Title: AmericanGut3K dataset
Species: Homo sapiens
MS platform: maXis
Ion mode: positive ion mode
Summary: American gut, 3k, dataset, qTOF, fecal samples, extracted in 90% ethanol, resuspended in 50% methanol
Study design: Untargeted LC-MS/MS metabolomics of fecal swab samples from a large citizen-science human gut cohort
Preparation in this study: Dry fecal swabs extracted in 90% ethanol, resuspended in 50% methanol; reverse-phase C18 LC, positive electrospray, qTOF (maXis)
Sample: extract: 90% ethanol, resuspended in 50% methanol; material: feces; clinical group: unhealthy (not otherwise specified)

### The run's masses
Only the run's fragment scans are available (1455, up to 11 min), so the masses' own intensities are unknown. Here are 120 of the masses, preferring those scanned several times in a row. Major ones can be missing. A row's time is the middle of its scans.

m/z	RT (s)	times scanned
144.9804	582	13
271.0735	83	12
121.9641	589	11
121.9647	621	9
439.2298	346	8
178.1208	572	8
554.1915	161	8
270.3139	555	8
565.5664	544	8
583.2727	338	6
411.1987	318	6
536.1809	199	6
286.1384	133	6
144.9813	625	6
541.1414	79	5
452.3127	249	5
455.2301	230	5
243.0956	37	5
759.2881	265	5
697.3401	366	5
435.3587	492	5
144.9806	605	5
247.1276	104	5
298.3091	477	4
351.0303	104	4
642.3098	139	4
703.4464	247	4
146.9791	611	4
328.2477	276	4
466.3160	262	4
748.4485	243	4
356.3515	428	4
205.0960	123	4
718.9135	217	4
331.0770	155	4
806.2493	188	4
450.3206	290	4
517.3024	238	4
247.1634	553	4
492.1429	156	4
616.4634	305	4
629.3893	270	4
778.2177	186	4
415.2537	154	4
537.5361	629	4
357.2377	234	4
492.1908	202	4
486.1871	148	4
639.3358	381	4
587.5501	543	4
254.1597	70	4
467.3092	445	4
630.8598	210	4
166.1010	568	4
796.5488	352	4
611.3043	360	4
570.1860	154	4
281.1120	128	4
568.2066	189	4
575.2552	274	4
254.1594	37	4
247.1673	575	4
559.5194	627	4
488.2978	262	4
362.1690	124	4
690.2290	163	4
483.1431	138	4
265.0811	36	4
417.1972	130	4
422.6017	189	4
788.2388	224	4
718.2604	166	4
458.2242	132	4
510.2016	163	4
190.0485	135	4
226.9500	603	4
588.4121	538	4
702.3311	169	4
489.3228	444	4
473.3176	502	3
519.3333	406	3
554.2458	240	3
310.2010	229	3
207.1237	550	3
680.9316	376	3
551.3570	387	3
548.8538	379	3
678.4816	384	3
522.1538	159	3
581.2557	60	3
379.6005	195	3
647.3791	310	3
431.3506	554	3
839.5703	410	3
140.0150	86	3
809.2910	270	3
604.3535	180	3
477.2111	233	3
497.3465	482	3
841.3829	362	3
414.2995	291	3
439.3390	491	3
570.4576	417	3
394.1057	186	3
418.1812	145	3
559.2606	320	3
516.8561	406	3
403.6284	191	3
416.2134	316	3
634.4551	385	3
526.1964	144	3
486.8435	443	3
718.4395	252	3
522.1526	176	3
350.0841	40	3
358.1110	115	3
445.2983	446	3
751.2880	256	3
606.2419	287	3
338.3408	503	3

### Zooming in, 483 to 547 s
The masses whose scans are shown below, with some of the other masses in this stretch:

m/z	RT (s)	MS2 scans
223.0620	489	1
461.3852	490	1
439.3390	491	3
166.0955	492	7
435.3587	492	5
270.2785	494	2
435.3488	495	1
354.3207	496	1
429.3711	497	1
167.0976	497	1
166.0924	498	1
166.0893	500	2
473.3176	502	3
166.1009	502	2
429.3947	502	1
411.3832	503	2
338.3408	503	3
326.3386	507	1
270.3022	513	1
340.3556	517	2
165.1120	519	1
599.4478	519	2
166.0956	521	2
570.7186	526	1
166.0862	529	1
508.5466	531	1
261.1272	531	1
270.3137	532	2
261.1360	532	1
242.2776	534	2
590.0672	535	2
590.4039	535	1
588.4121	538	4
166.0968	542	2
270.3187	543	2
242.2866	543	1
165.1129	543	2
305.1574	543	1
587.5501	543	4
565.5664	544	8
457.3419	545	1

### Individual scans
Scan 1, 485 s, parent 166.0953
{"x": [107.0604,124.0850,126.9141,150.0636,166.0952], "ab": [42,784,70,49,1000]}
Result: Ion C6H13N3NaO+, likely [M+Na]+ of C6H13N3O; structure open. A better scan would help confirm this.
Assigned peaks: 107.0604 C6H7N2+; 124.0850 C4H11N3Na+ loss of C2H2O; 150.0636 C5H9N3NaO+ loss of CH4; 166.0952 C6H13N3NaO+ precursor

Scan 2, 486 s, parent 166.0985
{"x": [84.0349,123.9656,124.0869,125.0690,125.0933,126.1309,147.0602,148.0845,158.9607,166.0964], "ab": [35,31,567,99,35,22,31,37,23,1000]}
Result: Ion C8H12N3O+, likely [M+H]+ of C8H11N3O; structure open. A better scan would help confirm this.
Assigned peaks: 124.0869 C6H10N3+ loss of C2H2O; 166.0964 C8H12N3O+ precursor
Ranked candidates for C8H11N3O [M+H]+: CC(=O)Nc1cnc(C)nc1C (in silico) 0.05; N-(2,5-dimethylpyrimidin-4-yl)acetamide, CC(=O)Nc1nc(C)ncc1C (in silico) 0.04; N-(4,6-dimethylpyrimidin-2-yl)acetamide, CC(=O)Nc1nc(C)cc(C)n1 0.04; 1-(4,6-dimethyl-1,3,5-triazin-2-yl)propan-2-one, CC(=O)Cc1nc(C)nc(C)n1 0.04; none of these 0.83

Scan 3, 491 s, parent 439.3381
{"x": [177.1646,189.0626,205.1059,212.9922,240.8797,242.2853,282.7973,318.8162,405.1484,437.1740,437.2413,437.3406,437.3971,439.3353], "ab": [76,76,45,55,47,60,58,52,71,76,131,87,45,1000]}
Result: Ion formula probably C24H48NaO5+. This ion alone may not settle the call.

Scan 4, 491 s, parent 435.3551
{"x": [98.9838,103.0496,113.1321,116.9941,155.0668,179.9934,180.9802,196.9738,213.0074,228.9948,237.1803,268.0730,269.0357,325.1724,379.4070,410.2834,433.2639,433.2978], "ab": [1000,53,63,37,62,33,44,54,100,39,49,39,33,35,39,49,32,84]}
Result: Small ions: 113.1321 C8H17+, 103.0496 C3H7N2O2+.

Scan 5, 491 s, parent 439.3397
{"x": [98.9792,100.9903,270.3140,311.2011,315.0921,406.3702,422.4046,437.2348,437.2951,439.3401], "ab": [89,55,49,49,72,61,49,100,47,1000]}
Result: Ion formula probably C24H48NaO5+. This ion alone may not settle the call.

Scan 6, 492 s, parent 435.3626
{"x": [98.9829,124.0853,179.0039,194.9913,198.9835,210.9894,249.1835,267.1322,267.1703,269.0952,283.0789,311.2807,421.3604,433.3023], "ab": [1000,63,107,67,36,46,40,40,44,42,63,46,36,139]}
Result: Tentatively Tris(2-ethylhexyl)phosphate, CCCCC(CC)COP(=O)(OCC(CC)CCCC)OCC(CC)CCCC (C24H51O4P, [M+H]+).
Assigned peaks: 98.9829 H4O4P+; 267.1703 C12H28O4P+ loss of C12H24
Ranked candidates for C24H51O4P [M+H]+: Tris(2-ethylhexyl)phosphate, CCCCC(CC)COP(=O)(OCC(CC)CCCC)OCC(CC)CCCC 0.56; trioctyl phosphate, CCCCCCCCOP(=O)(OCCCCCCCC)OCCCCCCCC 0.07; none of these 0.37

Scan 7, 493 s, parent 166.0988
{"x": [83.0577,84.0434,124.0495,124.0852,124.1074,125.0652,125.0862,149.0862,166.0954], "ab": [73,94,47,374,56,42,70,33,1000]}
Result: No annotation.

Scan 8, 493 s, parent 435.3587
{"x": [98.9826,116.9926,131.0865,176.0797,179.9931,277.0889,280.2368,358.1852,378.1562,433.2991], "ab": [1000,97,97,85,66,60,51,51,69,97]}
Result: Ion formula C24H52O4P+; adduct and structure open. A better scan would help confirm this. Some main peaks are unassigned, so the spectrum may be mixed.

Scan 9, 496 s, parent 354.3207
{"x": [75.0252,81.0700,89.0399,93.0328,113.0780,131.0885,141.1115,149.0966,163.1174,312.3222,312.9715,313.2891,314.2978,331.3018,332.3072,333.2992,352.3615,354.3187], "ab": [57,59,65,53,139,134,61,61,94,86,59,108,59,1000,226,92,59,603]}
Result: Small ions: 149.0966 C10H13O+, 81.0700 C6H9+.

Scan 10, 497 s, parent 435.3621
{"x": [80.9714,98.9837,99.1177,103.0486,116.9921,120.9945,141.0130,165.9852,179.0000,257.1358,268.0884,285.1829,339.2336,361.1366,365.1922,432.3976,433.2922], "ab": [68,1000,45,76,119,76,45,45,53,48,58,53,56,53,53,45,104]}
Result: Tentatively Tris(2-ethylhexyl)phosphate, CCCCC(CC)COP(=O)(OCC(CC)CCCC)OCC(CC)CCCC (C24H51O4P, [M+H]+). A better scan would help confirm this.
Assigned peaks: 98.9837 H4O4P+
Ranked candidates for C24H51O4P [M+H]+: Tris(2-ethylhexyl)phosphate, CCCCC(CC)COP(=O)(OCC(CC)CCCC)OCC(CC)CCCC 0.51; didodecyl hydrogen phosphate, CCCCCCCCCCCCOP(=O)(O)OCCCCCCCCCCCC 0.04; none of these 0.45

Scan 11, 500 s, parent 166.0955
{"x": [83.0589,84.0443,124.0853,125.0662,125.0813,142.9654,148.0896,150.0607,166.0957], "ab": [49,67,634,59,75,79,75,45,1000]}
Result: Ion formula probably C6H13N3NaO+. A better scan would help confirm this.

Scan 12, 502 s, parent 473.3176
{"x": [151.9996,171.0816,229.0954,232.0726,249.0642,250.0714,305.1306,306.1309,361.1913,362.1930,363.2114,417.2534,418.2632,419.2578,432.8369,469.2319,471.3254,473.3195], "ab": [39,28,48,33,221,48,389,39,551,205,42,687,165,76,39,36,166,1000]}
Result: Ion C29H46O3P+, likely [M+H]+ of C29H45O3P; structure open. Likely class: Benzene and substituted derivatives.
Assigned peaks: 305.1306 C17H22O3P+ loss of C12H24; 361.1913 C21H30O3P+ loss of C8H16; 417.2534 C25H38O3P+ loss of C4H8; 418.2632 C25H39O3P+•; 473.3195 C29H46O3P+ precursor
Ranked candidates for C29H45O3P [M+H]+: CC(C)(C)c1ccc(OP(C)(=O)Oc2ccc(C(C)(C)C)cc2C(C)(C)C)c(C(C)(C)C)c1 0.25; bis(2,4-ditert-butylphenyl) methyl phosphite, COP(Oc1ccc(C(C)(C)C)cc1C(C)(C)C)Oc1ccc(C(C)(C)C)cc1C(C)(C)C 0.14; Cc1cc(C(C)(C)C)c(OP(O)Oc2ccc(C(C)(C)C)cc2C(C)(C)C)c(C(C)(C)C)c1 0.11; none of these 0.50

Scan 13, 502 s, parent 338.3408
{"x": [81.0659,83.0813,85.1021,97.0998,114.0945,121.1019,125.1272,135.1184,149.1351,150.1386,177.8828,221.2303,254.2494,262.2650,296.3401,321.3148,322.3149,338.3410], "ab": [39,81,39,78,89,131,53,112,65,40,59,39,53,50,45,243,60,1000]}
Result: Ion formula C22H44NO+; adduct and structure open. A better scan would help confirm this.

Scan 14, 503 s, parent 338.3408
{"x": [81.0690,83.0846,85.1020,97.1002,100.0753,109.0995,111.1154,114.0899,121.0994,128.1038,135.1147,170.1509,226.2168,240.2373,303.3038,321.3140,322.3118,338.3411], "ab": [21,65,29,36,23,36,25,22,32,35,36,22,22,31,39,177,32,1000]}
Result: Ion C22H44NO+, likely [M+H]+ of C22H43NO; structure open. Likely class: Fatty Acyls.
Assigned peaks: 81.0690 C6H9+; 83.0846 C6H11+; 85.1020 C6H13+; 97.1002 C7H13+; 100.0753 C5H10NO+; 226.2168 C14H28NO+ loss of C8H16; 303.3038 C22H39+ loss of H2O + NH3; 321.3140 C22H41O+ loss of NH3; 322.3118 C21H40NO+ loss of CH4; 338.3411 C22H44NO+ precursor

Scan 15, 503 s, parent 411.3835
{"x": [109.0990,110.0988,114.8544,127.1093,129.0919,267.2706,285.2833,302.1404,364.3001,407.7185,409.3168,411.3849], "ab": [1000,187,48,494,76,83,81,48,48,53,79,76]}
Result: Ion formula C26H51O3+; adduct and structure open. A better scan would help confirm this. Some main peaks are unassigned, so the spectrum may be mixed.

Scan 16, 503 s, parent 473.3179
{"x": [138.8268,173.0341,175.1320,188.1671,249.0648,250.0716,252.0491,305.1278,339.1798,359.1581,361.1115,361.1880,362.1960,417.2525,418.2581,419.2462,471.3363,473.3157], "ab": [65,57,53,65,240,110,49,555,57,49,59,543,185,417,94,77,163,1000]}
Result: Ion formula C29H46O3P+; adduct and structure open. A better scan would help confirm this.

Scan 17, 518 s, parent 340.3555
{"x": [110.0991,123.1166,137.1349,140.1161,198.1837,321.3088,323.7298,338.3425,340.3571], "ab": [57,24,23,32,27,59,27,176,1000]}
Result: Ion formula probably C22H46NO+. A better scan would help confirm this.

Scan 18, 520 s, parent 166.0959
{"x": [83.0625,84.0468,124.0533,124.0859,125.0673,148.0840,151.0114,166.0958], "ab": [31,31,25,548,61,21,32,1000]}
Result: Mass differences fit C2H2O to 124.0859. Small ions: 124.0859 C6H10N3+.

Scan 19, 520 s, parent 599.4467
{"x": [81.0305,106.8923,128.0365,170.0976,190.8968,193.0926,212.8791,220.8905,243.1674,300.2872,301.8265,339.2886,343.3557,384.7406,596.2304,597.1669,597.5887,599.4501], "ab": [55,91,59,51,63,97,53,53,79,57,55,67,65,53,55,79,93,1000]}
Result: Ion formula probably C32H64NaO8+. A better scan would help confirm this.

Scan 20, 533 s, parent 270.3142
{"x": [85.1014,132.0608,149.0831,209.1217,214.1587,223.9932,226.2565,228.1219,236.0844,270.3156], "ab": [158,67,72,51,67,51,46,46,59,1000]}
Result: Ion formula probably C18H40N+.

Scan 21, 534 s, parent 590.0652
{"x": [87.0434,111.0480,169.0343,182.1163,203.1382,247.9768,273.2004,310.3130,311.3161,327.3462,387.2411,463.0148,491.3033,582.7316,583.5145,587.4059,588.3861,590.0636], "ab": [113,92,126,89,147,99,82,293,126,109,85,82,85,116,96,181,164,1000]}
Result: Likely inorganic or metal-containing ion. A better scan would help confirm this.

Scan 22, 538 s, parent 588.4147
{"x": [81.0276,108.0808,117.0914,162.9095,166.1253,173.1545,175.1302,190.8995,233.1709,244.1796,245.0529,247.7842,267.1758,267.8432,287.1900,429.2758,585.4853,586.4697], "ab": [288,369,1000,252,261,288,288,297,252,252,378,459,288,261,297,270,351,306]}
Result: Small ions: 117.0914 C6H13O2+, 108.0808 C7H10N+.

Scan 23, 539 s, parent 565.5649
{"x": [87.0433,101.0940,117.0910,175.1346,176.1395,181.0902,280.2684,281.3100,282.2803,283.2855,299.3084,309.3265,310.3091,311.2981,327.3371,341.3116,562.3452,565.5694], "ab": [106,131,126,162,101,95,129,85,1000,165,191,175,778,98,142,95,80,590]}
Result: Ion formula probably C36H73N2O2+.
Assigned peaks: 87.0433 C4H7O2+; 117.0910 C6H13O2+; 175.1346 C12H17N+•; 282.2803 C18H36NO+; 309.3265 C20H41N2+; 310.3091 C20H40NO+; 327.3371 C20H43N2O+; 565.5694 C36H73N2O2+ precursor
Ranked candidates for C36H72N2O2 [M+H]+: N-[2-(hexadecanoylamino)ethyl]octadecanamide, CCCCCCCCCCCCCCCCCC(=O)NCCNC(=O)CCCCCCCCCCCCCCC 0.32; N-[4-(hexadecanoylamino)butyl]hexadecanamide, CCCCCCCCCCCCCCCC(=O)NCCCCNC(=O)CCCCCCCCCCCCCCC 0.09; none of these 0.59

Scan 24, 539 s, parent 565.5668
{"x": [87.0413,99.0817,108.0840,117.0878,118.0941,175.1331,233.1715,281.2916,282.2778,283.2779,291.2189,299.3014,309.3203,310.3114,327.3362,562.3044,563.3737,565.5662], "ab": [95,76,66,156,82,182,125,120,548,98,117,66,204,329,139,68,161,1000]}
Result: Ion formula probably C36H73N2O2+.

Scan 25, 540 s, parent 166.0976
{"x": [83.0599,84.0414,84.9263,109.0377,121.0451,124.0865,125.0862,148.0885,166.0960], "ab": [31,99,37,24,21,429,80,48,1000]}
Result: Ion C8H12N3O+, likely [M+H]+ of C8H11N3O; structure open. Likely class: Organonitrogen compounds. A better scan would help confirm this.
Assigned peaks: 83.0599 C4H7N2+ loss of C4H5NO; 124.0865 C6H10N3+ loss of C2H2O; 166.0960 C8H12N3O+ precursor
Ranked candidates for C8H11N3O [M+H]+: N-(2,5-dimethylpyrimidin-4-yl)acetamide, CC(=O)Nc1nc(C)ncc1C (in silico) 0.06; N-(2,6-dimethylpyrimidin-4-yl)acetamide, CC(=O)Nc1cc(C)nc(C)n1 (in silico) 0.05; N-(4,6-dimethylpyrimidin-2-yl)acetamide, CC(=O)Nc1nc(C)cc(C)n1 0.05; none of these 0.84

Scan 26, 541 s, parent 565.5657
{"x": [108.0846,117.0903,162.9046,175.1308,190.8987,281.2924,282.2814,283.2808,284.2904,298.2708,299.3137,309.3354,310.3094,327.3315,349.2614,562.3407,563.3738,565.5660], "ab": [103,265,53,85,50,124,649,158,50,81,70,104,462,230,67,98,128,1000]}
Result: Ion formula probably C36H73N2O2+. A better scan would help confirm this.

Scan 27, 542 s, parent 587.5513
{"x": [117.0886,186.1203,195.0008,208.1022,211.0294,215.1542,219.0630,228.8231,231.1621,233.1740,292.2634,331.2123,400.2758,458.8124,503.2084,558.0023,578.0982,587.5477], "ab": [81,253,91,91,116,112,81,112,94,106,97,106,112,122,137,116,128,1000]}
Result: Ion formula probably C36H72N2NaO2+. This ion alone may not settle the call.

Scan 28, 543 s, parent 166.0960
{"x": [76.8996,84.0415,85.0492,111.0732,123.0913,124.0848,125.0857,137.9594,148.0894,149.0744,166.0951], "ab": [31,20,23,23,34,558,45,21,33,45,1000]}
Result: Mass differences fit C2H2O to 124.0848. Small ions: 123.0913 C7H11N2+.

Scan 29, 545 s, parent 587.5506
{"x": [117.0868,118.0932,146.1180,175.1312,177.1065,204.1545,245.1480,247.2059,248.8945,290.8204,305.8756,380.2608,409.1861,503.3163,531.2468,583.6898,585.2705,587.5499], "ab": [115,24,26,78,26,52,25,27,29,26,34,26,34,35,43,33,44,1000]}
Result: Ion formula probably C36H72N2NaO2+. This ion alone may not settle the call.

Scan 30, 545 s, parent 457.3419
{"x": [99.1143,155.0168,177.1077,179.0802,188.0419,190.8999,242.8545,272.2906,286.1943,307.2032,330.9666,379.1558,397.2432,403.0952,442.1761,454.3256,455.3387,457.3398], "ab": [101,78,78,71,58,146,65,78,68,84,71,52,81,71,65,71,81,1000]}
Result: Ion formula probably C28H45N2O3+. A better scan would help confirm this.

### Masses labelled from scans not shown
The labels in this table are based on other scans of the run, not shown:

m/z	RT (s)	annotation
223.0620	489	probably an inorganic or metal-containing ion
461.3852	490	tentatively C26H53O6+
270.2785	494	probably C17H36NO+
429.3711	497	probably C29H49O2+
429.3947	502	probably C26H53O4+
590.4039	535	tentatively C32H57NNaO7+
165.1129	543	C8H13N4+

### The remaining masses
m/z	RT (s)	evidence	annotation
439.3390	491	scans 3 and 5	tentatively C24H48NaO5+
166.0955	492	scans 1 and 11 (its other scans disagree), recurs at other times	probably C6H13N3O [M+Na]+ (perhaps background, or a peak's tail)
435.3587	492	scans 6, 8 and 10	tentatively Tris(2-ethylhexyl)phosphate, C24H51O4P [M+H]+, usually a lab contaminant
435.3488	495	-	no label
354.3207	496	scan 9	no label
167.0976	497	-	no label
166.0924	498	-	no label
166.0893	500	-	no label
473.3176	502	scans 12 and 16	probably C29H45O3P [M+H]+
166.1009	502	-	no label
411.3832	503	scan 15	probably C26H51O3+ (the spectrum may be mixed)
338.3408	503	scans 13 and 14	probably C22H43NO [M+H]+
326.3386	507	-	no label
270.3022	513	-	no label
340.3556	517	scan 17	tentatively C22H46NO+
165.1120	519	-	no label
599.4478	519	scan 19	tentatively C32H64NaO8+
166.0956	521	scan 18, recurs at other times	no label (perhaps background, or a peak's tail)
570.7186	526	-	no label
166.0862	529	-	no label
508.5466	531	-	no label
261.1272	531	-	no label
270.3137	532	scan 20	tentatively C18H40N+
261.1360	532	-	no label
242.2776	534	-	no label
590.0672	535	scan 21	probably an inorganic or metal-containing ion
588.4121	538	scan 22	no label
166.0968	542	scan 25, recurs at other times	probably C8H11N3O [M+H]+ (perhaps background, or a peak's tail)
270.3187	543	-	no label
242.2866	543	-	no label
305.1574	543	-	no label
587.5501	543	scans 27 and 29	tentatively C36H72N2NaO2+
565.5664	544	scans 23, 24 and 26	tentatively C36H73N2O2+
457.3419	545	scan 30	tentatively C28H45N2O3+